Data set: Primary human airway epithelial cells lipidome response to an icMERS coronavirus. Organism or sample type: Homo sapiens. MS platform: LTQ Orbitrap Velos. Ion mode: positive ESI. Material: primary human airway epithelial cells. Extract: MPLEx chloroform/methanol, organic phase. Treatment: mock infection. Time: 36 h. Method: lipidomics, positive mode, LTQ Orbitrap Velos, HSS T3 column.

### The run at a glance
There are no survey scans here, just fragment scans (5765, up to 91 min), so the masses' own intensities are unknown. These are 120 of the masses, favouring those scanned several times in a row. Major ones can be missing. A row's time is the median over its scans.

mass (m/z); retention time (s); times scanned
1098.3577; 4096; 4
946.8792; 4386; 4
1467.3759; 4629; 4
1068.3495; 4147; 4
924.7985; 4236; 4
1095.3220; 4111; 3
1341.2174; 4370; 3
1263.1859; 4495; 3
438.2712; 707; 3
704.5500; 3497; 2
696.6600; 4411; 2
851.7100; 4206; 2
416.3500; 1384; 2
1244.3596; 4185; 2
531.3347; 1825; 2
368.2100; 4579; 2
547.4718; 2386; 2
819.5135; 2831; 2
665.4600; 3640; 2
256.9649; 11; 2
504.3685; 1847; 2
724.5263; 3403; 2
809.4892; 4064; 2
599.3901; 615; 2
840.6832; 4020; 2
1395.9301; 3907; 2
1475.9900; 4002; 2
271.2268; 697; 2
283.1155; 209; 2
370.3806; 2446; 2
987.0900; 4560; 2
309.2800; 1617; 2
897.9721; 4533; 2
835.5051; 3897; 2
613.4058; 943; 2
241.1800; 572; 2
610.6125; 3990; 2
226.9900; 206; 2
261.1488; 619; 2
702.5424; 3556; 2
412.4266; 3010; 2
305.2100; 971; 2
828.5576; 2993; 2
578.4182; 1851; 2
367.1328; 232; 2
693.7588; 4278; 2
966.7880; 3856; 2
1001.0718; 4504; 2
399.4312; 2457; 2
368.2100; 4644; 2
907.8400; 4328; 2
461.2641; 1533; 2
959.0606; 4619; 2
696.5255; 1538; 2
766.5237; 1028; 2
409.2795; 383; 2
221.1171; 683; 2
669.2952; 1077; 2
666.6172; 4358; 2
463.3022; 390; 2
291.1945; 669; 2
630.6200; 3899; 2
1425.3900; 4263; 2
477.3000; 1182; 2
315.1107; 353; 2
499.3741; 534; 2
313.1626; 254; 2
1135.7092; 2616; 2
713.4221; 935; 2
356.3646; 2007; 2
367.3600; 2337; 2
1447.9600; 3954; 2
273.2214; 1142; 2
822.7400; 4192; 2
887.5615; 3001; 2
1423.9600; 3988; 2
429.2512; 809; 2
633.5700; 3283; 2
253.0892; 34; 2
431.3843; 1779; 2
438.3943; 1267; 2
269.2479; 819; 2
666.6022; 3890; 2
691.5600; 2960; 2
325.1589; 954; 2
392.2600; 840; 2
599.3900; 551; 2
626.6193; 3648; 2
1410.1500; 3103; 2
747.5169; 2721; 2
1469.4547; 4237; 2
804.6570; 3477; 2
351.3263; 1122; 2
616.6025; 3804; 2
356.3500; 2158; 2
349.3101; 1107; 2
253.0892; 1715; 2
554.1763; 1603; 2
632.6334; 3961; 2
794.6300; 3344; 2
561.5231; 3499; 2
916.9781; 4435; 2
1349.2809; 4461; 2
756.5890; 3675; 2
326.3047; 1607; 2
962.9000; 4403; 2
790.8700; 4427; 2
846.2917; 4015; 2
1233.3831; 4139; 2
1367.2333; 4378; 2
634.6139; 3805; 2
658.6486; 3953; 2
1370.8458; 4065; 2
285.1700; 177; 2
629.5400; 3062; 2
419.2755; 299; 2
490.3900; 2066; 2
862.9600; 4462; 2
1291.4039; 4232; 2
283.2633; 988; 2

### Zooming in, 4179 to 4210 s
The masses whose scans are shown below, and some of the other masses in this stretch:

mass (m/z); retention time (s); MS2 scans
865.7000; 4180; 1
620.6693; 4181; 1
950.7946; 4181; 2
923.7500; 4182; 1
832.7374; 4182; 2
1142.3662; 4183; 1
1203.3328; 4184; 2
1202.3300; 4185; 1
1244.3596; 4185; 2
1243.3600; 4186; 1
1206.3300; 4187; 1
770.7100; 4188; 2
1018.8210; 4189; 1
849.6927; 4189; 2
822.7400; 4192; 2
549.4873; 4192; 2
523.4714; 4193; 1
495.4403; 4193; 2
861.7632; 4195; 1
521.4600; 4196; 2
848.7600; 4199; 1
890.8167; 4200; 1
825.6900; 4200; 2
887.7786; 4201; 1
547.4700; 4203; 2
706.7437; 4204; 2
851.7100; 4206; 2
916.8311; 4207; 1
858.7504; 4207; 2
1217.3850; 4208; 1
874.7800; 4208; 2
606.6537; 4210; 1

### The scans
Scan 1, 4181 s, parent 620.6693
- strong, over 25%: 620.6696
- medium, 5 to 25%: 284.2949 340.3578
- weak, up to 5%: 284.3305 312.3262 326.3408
Best ion formula, uncertain: C42H86NO+.
Assigned peaks: 284.2949 C18H38NO+; 284.3305 C19H42N+; 312.3262 C20H42NO+; 326.3408 C21H44NO+; 340.3578 C22H46NO+; 620.6696 C42H86NO+ (precursor)

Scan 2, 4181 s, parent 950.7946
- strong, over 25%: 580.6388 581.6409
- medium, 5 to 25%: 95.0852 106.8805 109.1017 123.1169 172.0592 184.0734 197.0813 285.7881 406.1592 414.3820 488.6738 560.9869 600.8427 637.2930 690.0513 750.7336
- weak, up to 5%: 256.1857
Small ions: 123.1169 C9H15+, 109.1017 C8H13+, 95.0852 C7H11+.

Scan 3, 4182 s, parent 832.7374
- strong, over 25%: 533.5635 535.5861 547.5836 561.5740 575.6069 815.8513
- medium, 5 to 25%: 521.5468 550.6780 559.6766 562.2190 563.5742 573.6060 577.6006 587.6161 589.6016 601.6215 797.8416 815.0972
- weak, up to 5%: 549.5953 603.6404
Best ion formula, uncertain: C52H98NO6+.

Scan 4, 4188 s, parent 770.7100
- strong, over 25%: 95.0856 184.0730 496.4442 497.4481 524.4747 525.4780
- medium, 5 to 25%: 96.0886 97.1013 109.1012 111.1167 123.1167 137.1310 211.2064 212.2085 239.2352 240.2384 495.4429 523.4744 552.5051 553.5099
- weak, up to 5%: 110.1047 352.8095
Small ions: 123.1167 C9H15+, 111.1167 C8H15+, 109.1012 C8H13+, 97.1013 C7H13+, 95.0856 C7H11+.

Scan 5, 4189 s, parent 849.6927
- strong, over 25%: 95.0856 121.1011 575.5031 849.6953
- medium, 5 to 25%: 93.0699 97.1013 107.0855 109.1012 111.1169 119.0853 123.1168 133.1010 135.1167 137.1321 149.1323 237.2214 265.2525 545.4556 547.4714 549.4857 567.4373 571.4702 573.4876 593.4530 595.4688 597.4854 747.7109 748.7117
Small ions: 149.1323 C11H17+, 137.1321 C10H17+, 135.1167 C10H15+, 133.1010 C10H13+, 123.1168 C9H15+, 121.1011 C9H13+, 119.0853 C9H11+, 111.1169 C8H15+, 109.1012 C8H13+, 107.0855 C8H11+, 97.1013 C7H13+, 95.0856 C7H11+, 93.0699 C7H9+.

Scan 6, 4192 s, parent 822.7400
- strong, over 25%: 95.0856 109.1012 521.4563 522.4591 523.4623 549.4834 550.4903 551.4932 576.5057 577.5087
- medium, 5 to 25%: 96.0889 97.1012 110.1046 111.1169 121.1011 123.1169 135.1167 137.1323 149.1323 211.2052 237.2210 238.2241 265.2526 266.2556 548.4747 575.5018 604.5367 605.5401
Small ions: 149.1323 C11H17+, 137.1323 C10H17+, 135.1167 C10H15+, 123.1169 C9H15+, 121.1011 C9H13+, 111.1169 C8H15+, 109.1012 C8H13+, 97.1012 C7H13+, 95.0856 C7H11+.

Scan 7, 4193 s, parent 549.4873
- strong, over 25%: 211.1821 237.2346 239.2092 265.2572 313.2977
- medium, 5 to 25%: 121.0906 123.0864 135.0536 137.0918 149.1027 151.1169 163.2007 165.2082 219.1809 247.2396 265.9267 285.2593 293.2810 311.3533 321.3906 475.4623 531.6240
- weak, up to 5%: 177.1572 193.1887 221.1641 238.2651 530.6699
Best ion formula, uncertain: C35H65O4+.

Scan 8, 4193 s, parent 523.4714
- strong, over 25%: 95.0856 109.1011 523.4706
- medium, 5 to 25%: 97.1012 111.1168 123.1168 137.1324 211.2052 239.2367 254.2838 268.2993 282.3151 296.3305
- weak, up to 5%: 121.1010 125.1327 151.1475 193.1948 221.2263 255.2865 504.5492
Best ion formula, uncertain: C33H63O4+.
Assigned peaks: 95.0856 C7H11+; 97.1012 C7H13+; 109.1011 C8H13+; 111.1168 C8H15+; 121.1010 C9H13+; 123.1168 C9H15+; 125.1327 C9H17+; 137.1324 C10H17+; 151.1475 C11H19+; 193.1948 C14H25+; 211.2052 C14H27O+; 221.2263 C16H29+; 239.2367 C16H31O+; 523.4706 C33H63O4+ (precursor)

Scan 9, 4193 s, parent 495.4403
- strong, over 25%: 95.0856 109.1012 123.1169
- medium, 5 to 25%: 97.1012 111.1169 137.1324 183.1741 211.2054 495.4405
Best ion formula, uncertain: C31H59O4+.
Assigned peaks: 95.0856 C7H11+; 97.1012 C7H13+; 109.1012 C8H13+; 111.1169 C8H15+; 123.1169 C9H15+; 137.1324 C10H17+; 183.1741 C12H23O+; 211.2054 C14H27O+; 495.4405 C31H59O4+ (precursor)

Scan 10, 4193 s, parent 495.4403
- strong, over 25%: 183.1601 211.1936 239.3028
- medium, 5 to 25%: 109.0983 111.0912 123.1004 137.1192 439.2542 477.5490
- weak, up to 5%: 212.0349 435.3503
Composition C31H59O4+; not identified further. A better scan would help confirm this.

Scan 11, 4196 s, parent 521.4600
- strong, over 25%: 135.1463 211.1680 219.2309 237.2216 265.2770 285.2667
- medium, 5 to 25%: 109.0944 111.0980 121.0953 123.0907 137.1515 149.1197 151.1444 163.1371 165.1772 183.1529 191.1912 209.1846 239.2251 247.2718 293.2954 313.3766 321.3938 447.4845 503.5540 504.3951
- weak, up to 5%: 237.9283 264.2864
Composition C33H61O4+; not identified further. A better scan would help confirm this.

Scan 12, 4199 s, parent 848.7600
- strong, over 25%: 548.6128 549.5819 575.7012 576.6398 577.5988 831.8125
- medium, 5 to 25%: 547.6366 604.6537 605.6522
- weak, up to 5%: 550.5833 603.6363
Best ion formula, uncertain: C53H100NO6+. The selected precursor is its M+2 isotope peak.

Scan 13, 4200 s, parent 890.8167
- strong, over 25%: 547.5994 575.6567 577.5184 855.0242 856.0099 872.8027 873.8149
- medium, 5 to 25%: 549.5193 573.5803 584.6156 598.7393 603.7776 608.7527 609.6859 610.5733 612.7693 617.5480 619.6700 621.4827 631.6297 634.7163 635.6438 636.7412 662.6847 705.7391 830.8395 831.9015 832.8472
Composition C56H108NO6+; not identified further.

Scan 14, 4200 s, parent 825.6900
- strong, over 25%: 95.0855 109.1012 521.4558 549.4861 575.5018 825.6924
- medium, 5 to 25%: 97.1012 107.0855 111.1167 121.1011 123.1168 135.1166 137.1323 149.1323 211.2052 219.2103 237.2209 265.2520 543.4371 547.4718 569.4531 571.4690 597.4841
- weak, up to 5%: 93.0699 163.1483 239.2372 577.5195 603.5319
C51H94NaO6+; most likely C51H94O6 as [M+Na]+. No structure assigned.
Assigned peaks: 93.0699 C7H9+; 95.0855 C7H11+; 97.1012 C7H13+; 107.0855 C8H11+; 109.1012 C8H13+; 111.1167 C8H15+; 121.1011 C9H13+; 123.1168 C9H15+; 135.1166 C10H15+; 137.1323 C10H17+; 149.1323 C11H17+; 163.1483 C12H19+; 211.2052 C14H27O+; 219.2103 C16H27+; 237.2209 C16H29O+; 239.2372 C16H31O+; 569.4531 C35H62NaO4+; 597.4841 C37H66NaO4+; 825.6924 C51H94NaO6+ (precursor)

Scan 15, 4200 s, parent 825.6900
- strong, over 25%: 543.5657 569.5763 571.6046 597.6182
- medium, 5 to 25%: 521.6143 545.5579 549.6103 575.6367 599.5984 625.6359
Best ion formula, uncertain: C51H94NaO6+. A better scan would help confirm this.

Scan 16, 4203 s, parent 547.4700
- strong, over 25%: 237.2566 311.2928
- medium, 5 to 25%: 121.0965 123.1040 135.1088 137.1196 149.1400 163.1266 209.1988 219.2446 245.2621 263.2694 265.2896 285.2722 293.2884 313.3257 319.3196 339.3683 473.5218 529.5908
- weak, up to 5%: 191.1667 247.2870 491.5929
C35H63O4+; most likely C35H64O5 as [M+H-H2O]+. No structure assigned. A better scan would help confirm this.
Assigned peaks: 237.2566 C17H33+; 265.2896 C19H37+; 311.2928 C20H39O2+

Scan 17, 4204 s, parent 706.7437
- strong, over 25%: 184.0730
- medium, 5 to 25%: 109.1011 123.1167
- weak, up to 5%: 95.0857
Small ions: 123.1167 C9H15+, 109.1011 C8H13+.

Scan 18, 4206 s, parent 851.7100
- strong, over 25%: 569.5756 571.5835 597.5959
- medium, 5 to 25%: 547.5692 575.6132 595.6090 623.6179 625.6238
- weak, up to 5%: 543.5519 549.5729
C53H96NaO6+; most likely C53H96O6 as [M+Na]+. No structure assigned. A better scan would help confirm this.
Assigned peaks: 543.5519 C38H71O+; 571.5835 C40H75O+; 575.6132 C40H79O+

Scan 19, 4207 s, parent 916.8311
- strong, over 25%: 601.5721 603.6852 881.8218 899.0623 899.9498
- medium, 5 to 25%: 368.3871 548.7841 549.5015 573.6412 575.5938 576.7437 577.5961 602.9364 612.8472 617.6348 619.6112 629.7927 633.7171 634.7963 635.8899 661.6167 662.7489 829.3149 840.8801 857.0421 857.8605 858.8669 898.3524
Best ion formula, uncertain: C58H110NO6+.

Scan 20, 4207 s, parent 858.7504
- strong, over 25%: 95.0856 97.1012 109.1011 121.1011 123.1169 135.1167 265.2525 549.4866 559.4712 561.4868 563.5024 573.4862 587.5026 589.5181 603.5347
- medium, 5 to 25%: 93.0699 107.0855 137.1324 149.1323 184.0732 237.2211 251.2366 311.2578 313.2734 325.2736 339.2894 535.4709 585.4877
[M+NH4]+ of TG 51:4, C54H96O6 (rule-based lipid annotation). Only the total of carbons and double bonds is known.
Assigned peaks: 93.0699 C7H9+; 95.0856 C7H11+; 97.1012 C7H13+; 107.0855 C8H11+; 109.1011 C8H13+; 121.1011 C9H13+; 123.1169 C9H15+; 135.1167 C10H15+; 137.1324 C10H17+; 149.1323 C11H17+; 237.2211 C16H29O+; 251.2366 C17H31O+; 265.2525 C18H33O+; 311.2578 C19H35O3+; 313.2734 C19H37O3+; 325.2736 C20H37O3+; 339.2894 C21H39O3+; 535.4709 C34H63O4+; 549.4866 C35H65O4+; 559.4712 C36H63O4+; 561.4868 C36H65O4+; 563.5024 C36H67O4+; 573.4862 C37H65O4+; 585.4877 C38H65O4+; 587.5026 C38H67O4+; 589.5181 C38H69O4+; 603.5347 C39H71O4+

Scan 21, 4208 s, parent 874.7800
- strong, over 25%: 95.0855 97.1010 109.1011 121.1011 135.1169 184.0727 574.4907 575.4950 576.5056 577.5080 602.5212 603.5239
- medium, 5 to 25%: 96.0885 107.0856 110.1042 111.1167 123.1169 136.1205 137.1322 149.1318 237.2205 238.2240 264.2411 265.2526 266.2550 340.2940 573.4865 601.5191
Small ions: 137.1322 C10H17+, 135.1169 C10H15+, 123.1169 C9H15+, 121.1011 C9H13+, 111.1167 C8H15+, 109.1011 C8H13+, 107.0856 C8H11+, 97.1010 C7H13+, 95.0855 C7H11+.

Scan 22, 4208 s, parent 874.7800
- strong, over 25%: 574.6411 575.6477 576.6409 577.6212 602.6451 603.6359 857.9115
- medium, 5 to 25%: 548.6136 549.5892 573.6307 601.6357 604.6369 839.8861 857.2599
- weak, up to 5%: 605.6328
Composition C55H104NO6+; not identified further. A better scan would help confirm this.
Assigned peaks: 548.6136 C38H78N+; 573.6307 C41H81+; 575.6477 C41H83+; 576.6409 C40H82N+

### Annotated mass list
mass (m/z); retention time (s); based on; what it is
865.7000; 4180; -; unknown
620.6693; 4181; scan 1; tentatively C42H86NO+
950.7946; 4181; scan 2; unknown
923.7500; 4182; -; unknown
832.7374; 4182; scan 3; tentatively C52H98NO6+
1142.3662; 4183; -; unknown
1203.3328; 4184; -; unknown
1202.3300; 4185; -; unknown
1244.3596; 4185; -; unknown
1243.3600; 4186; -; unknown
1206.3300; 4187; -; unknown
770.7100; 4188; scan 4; unknown
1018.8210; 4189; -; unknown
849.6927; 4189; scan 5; unknown
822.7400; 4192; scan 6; unknown
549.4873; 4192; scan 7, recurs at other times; tentatively C35H65O4+ (perhaps background, or a peak's tail)
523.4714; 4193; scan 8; tentatively C33H63O4+
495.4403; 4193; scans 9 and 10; tentatively C31H59O4+
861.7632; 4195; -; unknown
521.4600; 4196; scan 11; probably C33H61O4+
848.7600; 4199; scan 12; perhaps an isotope peak of C53H100NO6+
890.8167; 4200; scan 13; probably C56H108NO6+
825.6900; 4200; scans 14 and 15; probably C51H94O6 [M+Na]+
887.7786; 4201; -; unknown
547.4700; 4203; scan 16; probably C35H64O5 [M+H-H2O]+
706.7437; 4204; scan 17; unknown
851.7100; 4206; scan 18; probably C53H96O6 [M+Na]+
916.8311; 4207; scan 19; tentatively C58H110NO6+
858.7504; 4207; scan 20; TG 51:4, C54H96O6 [M+NH4]+
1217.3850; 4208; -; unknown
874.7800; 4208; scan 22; probably C55H104NO6+
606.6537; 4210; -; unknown